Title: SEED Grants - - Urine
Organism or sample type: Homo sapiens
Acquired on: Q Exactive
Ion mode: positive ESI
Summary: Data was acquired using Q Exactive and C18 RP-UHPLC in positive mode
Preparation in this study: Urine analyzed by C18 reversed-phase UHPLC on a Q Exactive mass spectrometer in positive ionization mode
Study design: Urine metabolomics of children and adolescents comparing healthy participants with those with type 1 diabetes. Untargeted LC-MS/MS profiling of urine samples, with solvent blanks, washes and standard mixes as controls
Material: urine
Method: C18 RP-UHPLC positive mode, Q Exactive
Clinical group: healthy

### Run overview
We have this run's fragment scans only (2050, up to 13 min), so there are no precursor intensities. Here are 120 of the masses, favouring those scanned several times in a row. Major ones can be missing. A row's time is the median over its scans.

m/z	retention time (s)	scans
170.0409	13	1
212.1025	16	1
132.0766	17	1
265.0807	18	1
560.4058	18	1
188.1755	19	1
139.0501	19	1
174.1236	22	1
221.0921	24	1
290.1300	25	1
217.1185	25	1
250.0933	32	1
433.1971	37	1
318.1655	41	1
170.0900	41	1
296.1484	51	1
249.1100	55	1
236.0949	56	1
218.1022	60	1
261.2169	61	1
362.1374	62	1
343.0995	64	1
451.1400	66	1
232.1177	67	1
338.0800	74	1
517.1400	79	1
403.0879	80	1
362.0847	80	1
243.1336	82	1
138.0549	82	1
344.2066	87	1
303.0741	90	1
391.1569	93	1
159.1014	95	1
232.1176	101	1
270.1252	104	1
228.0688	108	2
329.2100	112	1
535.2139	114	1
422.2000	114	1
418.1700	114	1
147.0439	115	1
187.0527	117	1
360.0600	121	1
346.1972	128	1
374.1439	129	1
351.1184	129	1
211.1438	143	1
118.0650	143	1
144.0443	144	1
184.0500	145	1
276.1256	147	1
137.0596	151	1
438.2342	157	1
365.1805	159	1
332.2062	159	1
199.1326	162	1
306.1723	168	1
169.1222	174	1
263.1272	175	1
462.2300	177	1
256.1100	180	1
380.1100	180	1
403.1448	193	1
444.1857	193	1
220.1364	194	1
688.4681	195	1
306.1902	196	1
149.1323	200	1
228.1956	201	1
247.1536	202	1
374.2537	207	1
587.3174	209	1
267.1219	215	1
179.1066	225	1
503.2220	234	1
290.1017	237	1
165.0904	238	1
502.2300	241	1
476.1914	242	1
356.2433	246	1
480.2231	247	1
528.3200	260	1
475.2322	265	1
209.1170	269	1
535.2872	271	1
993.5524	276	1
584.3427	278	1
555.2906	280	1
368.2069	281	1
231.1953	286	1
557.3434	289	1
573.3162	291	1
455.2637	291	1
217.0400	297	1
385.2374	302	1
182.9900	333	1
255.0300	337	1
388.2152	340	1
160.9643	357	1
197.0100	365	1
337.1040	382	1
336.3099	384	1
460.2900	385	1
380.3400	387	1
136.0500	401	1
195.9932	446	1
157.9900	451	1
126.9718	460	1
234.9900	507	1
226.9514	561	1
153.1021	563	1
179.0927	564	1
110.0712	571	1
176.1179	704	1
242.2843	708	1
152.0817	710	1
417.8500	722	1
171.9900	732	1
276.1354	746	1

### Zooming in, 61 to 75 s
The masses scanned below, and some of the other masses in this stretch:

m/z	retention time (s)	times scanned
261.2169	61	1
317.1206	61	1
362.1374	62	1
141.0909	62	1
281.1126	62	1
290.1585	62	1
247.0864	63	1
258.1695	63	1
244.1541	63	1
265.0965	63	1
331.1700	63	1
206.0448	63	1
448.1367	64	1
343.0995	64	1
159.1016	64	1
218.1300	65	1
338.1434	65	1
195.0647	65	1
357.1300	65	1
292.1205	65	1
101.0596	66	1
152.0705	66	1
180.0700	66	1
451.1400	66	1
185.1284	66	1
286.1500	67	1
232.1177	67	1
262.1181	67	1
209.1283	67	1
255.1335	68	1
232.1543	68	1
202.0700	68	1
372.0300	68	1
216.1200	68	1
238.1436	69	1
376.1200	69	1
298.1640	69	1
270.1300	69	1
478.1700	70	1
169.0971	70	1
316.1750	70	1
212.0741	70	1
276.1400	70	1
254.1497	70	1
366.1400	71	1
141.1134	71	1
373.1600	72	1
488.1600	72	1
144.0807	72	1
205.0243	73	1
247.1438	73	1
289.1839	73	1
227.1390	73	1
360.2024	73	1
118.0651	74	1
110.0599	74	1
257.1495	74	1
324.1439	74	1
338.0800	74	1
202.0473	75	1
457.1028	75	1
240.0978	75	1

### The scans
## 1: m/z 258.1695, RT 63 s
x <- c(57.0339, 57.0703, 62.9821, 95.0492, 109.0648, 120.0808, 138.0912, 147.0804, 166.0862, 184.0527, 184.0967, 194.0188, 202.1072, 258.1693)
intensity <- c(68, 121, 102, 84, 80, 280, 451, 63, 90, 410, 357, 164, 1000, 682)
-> C13H24NO4+; most likely C13H23NO4 as [M+H]+. No structure assigned.

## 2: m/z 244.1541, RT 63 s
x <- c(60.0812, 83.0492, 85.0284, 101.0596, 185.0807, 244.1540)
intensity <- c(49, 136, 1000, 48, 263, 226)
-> The precursor loses C3H9N (trimethylamine) to 185.0807. Marker ions: 85.0284 acylcarnitine marker. CAR 5:1, C12H22NO4, [M]+ (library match). (acylcarnitine)

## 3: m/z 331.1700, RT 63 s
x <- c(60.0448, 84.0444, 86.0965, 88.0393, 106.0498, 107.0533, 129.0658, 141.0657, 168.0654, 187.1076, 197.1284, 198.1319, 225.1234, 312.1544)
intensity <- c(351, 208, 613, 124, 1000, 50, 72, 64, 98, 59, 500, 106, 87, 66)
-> Tentative formulas, best first: C11H27N2O9+, score 0.10. Fragments with one fitting formula: 106.0498 C3H8NO3+, 88.0393 C3H6NO2+, 86.0965 C5H12N+, 84.0444 C4H6NO+, 60.0448 C2H6NO+.

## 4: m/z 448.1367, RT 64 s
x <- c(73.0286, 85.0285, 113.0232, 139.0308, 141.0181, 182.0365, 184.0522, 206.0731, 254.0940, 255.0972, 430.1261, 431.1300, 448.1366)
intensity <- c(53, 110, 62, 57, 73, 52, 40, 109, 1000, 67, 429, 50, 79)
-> Fragments: 430.1261 C19H25ClNO8+, 254.0940 C13H17ClNO2+, 206.0731 C12H13ClN+, 141.0181 C6H5O4+, 113.0232 C5H5O3+, 85.0285 C4H5O2+. Ion formula probably C19H27ClNO9+.

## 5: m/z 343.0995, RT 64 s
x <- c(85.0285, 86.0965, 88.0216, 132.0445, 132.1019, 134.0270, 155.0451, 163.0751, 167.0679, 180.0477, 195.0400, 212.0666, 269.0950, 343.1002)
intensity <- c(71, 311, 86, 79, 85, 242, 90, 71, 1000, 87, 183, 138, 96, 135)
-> Neutral losses: C6H8O6 to 167.0679. Fragments with one fitting formula: 155.0451 C6H7N2O3+, 132.1019 C6H14NO2+, 86.0965 C5H12N+, 85.0285 C4H5O2+.

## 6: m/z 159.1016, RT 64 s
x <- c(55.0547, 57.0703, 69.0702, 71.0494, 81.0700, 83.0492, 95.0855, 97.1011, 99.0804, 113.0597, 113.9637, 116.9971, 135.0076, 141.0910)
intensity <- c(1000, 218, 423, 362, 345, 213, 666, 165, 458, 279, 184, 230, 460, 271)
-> C8H15O3+; most likely C8H14O3 as [M+H]+. No structure assigned.

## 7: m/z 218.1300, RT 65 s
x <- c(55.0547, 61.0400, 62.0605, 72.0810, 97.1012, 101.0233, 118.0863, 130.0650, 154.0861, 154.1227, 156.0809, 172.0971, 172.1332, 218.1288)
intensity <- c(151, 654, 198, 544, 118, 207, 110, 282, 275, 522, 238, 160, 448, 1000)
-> Fragments with one fitting formula: 156.0809 C11H10N+, 154.1227 C9H16NO+, 130.0650 C9H8N+, 72.0810 C4H10N+, 62.0605 C2H8NO+.

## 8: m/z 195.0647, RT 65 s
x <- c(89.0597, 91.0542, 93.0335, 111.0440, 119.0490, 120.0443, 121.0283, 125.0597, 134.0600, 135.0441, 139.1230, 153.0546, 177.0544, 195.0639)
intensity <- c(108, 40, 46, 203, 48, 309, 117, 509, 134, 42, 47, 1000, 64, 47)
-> C10H11O4+; most likely C10H10O4 as [M+H]+. No structure assigned.

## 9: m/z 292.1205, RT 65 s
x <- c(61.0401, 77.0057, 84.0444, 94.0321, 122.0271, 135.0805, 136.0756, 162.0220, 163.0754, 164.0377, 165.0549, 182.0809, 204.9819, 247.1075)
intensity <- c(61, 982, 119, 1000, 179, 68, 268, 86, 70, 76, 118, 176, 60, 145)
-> Tentative formulas, best first: C12H22NO5S+, score 0.61. The first would be C12H21NO5S as [M+H]+. Fragments with one fitting formula: 136.0756 C8H10NO+, 135.0805 C9H11O+, 84.0444 C4H6NO+.

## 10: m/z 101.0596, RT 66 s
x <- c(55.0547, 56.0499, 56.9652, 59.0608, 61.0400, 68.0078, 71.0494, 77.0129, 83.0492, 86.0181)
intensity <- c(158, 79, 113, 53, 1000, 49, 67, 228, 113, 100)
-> C5H9O2+; most likely C5H8O2 as [M+H]+. No structure assigned. Much of the strong signal is not assigned to this ion.

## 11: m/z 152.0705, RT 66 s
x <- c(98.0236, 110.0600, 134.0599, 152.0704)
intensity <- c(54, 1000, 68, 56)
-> Assigned product ions: 134.0599 C8H8NO+, 110.0600 C6H8NO+, 98.0236 C4H4NO2+. Ion formula C8H10NO2+; adduct and structure open.

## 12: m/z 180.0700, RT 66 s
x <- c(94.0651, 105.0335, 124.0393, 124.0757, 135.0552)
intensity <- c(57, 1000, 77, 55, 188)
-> No confident match or formula.

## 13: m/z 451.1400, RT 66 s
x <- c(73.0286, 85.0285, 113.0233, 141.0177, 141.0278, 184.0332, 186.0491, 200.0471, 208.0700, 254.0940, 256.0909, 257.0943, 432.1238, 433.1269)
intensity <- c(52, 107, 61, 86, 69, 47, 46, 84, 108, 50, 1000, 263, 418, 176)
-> Fragments with one fitting formula: 113.0233 C5H5O3+, 85.0285 C4H5O2+, 73.0286 C3H5O2+.

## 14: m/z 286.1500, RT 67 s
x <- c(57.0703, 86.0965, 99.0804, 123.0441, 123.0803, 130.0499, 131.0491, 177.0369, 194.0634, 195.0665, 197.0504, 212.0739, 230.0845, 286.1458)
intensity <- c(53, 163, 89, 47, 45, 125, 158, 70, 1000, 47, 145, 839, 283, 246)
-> Fragments with one fitting formula: 86.0965 C5H12N+, 57.0703 C4H9+.

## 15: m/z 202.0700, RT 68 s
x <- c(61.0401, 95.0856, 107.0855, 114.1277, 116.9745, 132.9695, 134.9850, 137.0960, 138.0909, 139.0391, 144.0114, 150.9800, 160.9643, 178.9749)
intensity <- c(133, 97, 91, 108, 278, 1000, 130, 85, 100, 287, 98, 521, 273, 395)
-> Fragments with one fitting formula: 139.0391 C7H7O3+.

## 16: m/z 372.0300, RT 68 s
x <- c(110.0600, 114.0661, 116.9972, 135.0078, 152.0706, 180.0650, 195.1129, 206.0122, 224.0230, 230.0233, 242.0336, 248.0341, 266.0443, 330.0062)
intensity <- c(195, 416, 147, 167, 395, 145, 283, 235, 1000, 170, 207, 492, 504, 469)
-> Fragments with one fitting formula: 152.0706 C8H10NO2+, 114.0661 C4H8N3O+, 110.0600 C6H8NO+.

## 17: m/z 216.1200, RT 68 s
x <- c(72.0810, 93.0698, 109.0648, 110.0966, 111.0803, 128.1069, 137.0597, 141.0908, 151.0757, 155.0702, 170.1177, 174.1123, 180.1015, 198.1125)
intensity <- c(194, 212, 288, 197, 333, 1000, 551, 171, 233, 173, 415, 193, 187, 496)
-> Fragment formulas: 137.0597 C8H9O2+, 128.1069 C7H14NO+. C10H18NO4+; most likely C10H17NO4 as [M+H]+. No structure assigned.

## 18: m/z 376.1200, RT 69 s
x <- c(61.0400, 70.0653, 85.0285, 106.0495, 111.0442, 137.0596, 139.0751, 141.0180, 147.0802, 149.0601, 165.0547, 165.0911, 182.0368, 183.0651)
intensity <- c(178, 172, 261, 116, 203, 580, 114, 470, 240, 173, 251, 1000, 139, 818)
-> Tentative formulas, best first: C19H22NO5S+, score 0.38. Fragments with one fitting formula: 111.0442 C6H7O2+, 106.0495 C3H8NO3+, 85.0285 C4H5O2+, 70.0653 C4H8N+.

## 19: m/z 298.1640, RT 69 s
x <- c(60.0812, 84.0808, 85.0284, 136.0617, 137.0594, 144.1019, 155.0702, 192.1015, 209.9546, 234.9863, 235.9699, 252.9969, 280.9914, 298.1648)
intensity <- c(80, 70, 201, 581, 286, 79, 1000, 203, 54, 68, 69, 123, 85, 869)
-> C15H24NO5+; most likely C15H23NO5 as [M+H]+. No structure assigned. A better scan would help confirm this.

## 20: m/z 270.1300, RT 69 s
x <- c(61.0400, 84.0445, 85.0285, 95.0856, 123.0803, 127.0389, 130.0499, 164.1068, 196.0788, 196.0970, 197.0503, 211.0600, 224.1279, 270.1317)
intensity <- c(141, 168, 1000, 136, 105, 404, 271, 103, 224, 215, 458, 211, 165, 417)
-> Fragments with one fitting formula: 130.0499 C5H8NO3+, 95.0856 C7H11+, 85.0285 C4H5O2+, 84.0445 C4H6NO+.

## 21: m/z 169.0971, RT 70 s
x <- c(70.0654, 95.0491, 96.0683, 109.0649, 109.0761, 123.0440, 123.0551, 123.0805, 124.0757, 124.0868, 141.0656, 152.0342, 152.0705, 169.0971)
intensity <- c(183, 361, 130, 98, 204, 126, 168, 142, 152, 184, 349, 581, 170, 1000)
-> Fragment formulas: 141.0656 C6H9N2O2+, 95.0491 C6H7O+. C8H13N2O2+; most likely C8H12N2O2 as [M+H]+. No structure assigned.

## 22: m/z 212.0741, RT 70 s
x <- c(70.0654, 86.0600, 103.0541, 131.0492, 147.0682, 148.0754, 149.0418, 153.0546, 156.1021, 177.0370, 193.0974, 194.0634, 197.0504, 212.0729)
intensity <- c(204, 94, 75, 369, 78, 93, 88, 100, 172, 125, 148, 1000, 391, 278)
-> Ion formula probably C10H14NO2S+.

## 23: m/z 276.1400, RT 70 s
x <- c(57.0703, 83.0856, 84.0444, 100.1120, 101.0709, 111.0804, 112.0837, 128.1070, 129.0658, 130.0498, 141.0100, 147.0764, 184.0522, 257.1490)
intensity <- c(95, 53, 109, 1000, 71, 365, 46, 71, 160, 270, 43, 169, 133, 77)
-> Fragments with one fitting formula: 111.0804 C7H11O+, 100.1120 C6H14N+, 84.0444 C4H6NO+, 83.0856 C6H11+, 57.0703 C4H9+.

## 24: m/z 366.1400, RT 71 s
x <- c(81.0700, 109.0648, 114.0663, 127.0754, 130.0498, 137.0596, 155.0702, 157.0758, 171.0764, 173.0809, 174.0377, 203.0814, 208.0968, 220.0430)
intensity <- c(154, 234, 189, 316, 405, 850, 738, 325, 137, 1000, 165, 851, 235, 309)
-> Fragment formulas: 173.0809 C8H13O4+, 137.0596 C8H9O2+. Ion formula probably C14H24NO10+.

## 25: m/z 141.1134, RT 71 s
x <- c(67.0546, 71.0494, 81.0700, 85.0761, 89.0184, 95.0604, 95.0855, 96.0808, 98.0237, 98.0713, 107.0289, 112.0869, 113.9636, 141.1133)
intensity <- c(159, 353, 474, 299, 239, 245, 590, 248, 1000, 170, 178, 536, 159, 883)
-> Ion formula C6H13N4+; adduct and structure open.

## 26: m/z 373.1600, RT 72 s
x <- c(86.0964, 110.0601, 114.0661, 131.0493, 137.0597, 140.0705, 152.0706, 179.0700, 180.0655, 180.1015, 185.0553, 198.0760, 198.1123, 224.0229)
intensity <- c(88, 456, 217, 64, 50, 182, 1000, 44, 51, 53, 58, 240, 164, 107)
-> Tentative formulas, best first: C16H25N2O8+, score 0.27. Fragments with one fitting formula: 152.0706 C8H10NO2+, 140.0705 C7H10NO2+, 114.0661 C4H8N3O+, 110.0601 C6H8NO+, 86.0964 C5H12N+.

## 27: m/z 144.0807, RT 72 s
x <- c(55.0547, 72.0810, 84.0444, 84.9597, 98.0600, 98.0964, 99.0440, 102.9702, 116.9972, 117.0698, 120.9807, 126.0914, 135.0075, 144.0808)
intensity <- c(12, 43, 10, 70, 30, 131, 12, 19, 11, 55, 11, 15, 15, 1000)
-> Fragment formulas: 117.0698 C9H9+, 55.0547 C4H7+. Ion formula probably C10H10N+.

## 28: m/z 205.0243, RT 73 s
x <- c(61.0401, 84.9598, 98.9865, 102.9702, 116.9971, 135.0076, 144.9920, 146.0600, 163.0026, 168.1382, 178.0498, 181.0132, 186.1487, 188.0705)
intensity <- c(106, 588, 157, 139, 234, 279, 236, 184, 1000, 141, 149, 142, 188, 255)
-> Likely calcium adduct ion: CaC3H9N4O4+.

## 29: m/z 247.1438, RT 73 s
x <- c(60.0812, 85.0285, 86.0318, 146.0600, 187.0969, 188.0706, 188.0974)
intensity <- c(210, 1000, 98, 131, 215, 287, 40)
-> Ion formula C14H19N2O2+; adduct and structure open.

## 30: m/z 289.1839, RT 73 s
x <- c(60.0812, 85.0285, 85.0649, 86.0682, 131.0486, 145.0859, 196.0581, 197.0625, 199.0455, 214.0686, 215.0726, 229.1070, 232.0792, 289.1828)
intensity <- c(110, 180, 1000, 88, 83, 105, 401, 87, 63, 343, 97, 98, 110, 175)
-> Fragments with one fitting formula: 145.0859 C7H13O3+, 85.0649 C5H9O+, 85.0285 C4H5O2+, 60.0812 C3H10N+.

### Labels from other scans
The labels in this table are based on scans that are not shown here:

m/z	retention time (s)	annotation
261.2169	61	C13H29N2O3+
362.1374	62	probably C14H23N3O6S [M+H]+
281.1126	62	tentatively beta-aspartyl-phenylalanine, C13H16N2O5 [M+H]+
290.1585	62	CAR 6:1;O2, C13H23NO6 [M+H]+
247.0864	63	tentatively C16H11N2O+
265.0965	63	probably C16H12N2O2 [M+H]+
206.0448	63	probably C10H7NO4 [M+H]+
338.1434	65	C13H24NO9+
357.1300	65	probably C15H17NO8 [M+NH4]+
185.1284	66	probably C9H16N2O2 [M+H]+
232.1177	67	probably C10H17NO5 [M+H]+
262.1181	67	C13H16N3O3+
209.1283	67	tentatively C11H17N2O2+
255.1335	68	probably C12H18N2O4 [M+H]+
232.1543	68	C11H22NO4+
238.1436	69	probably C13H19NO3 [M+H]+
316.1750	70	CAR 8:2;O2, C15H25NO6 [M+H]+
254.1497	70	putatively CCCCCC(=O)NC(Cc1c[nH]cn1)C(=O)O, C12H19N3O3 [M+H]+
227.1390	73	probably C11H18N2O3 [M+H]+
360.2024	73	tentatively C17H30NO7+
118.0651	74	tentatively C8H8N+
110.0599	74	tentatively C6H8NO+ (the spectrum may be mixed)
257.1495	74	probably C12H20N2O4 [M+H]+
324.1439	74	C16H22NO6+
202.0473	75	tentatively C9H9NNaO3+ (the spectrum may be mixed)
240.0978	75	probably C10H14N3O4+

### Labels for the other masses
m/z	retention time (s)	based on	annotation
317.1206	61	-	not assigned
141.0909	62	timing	probably [M+H-H2O]+ of the molecule that gives 159.1016 (C8H14O3)
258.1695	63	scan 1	probably C13H23NO4 [M+H]+
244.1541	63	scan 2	putatively CAR 5:1, C12H22NO4 [M]+
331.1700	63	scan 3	not assigned
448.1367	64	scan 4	tentatively C19H27ClNO9+
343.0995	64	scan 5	not assigned
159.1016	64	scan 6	probably C8H14O3 [M+H]+
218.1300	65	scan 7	not assigned
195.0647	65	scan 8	probably C10H10O4 [M+H]+
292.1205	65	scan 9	not assigned
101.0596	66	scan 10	probably C5H8O2 [M+H]+ (the spectrum may be mixed)
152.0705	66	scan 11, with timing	probably [M+H-NH3]+ of the molecule that gives 169.0971 (C8H12N2O2)
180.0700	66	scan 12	not assigned
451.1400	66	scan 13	not assigned
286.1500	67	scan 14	not assigned
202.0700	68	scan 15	not assigned
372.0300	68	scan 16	not assigned
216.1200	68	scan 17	probably C10H17NO4 [M+H]+
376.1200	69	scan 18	not assigned
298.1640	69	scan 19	probably C15H23NO5 [M+H]+
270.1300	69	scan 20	not assigned
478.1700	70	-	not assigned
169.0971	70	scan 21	probably C8H12N2O2 [M+H]+
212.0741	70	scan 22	tentatively C10H14NO2S+
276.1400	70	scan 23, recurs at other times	not assigned (perhaps background, or a peak's tail)
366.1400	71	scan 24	tentatively C14H24NO10+
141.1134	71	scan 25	probably C6H13N4+
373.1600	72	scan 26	not assigned
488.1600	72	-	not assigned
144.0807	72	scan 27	tentatively C10H10N+
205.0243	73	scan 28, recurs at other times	probably a calcium adduct ion (perhaps background, or a peak's tail)
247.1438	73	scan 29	C14H19N2O2+
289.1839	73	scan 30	not assigned
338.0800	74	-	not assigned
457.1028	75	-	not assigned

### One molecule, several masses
- At 64 s, 2 masses probably come from one molecule, C8H14O3: 159.1016 [M+H]+ and 141.0909 [M+H-H2O]+.
- At 70 s, 2 masses probably come from one molecule, C8H12N2O2: 169.0971 [M+H]+ and 152.0705 [M+H-NH3]+.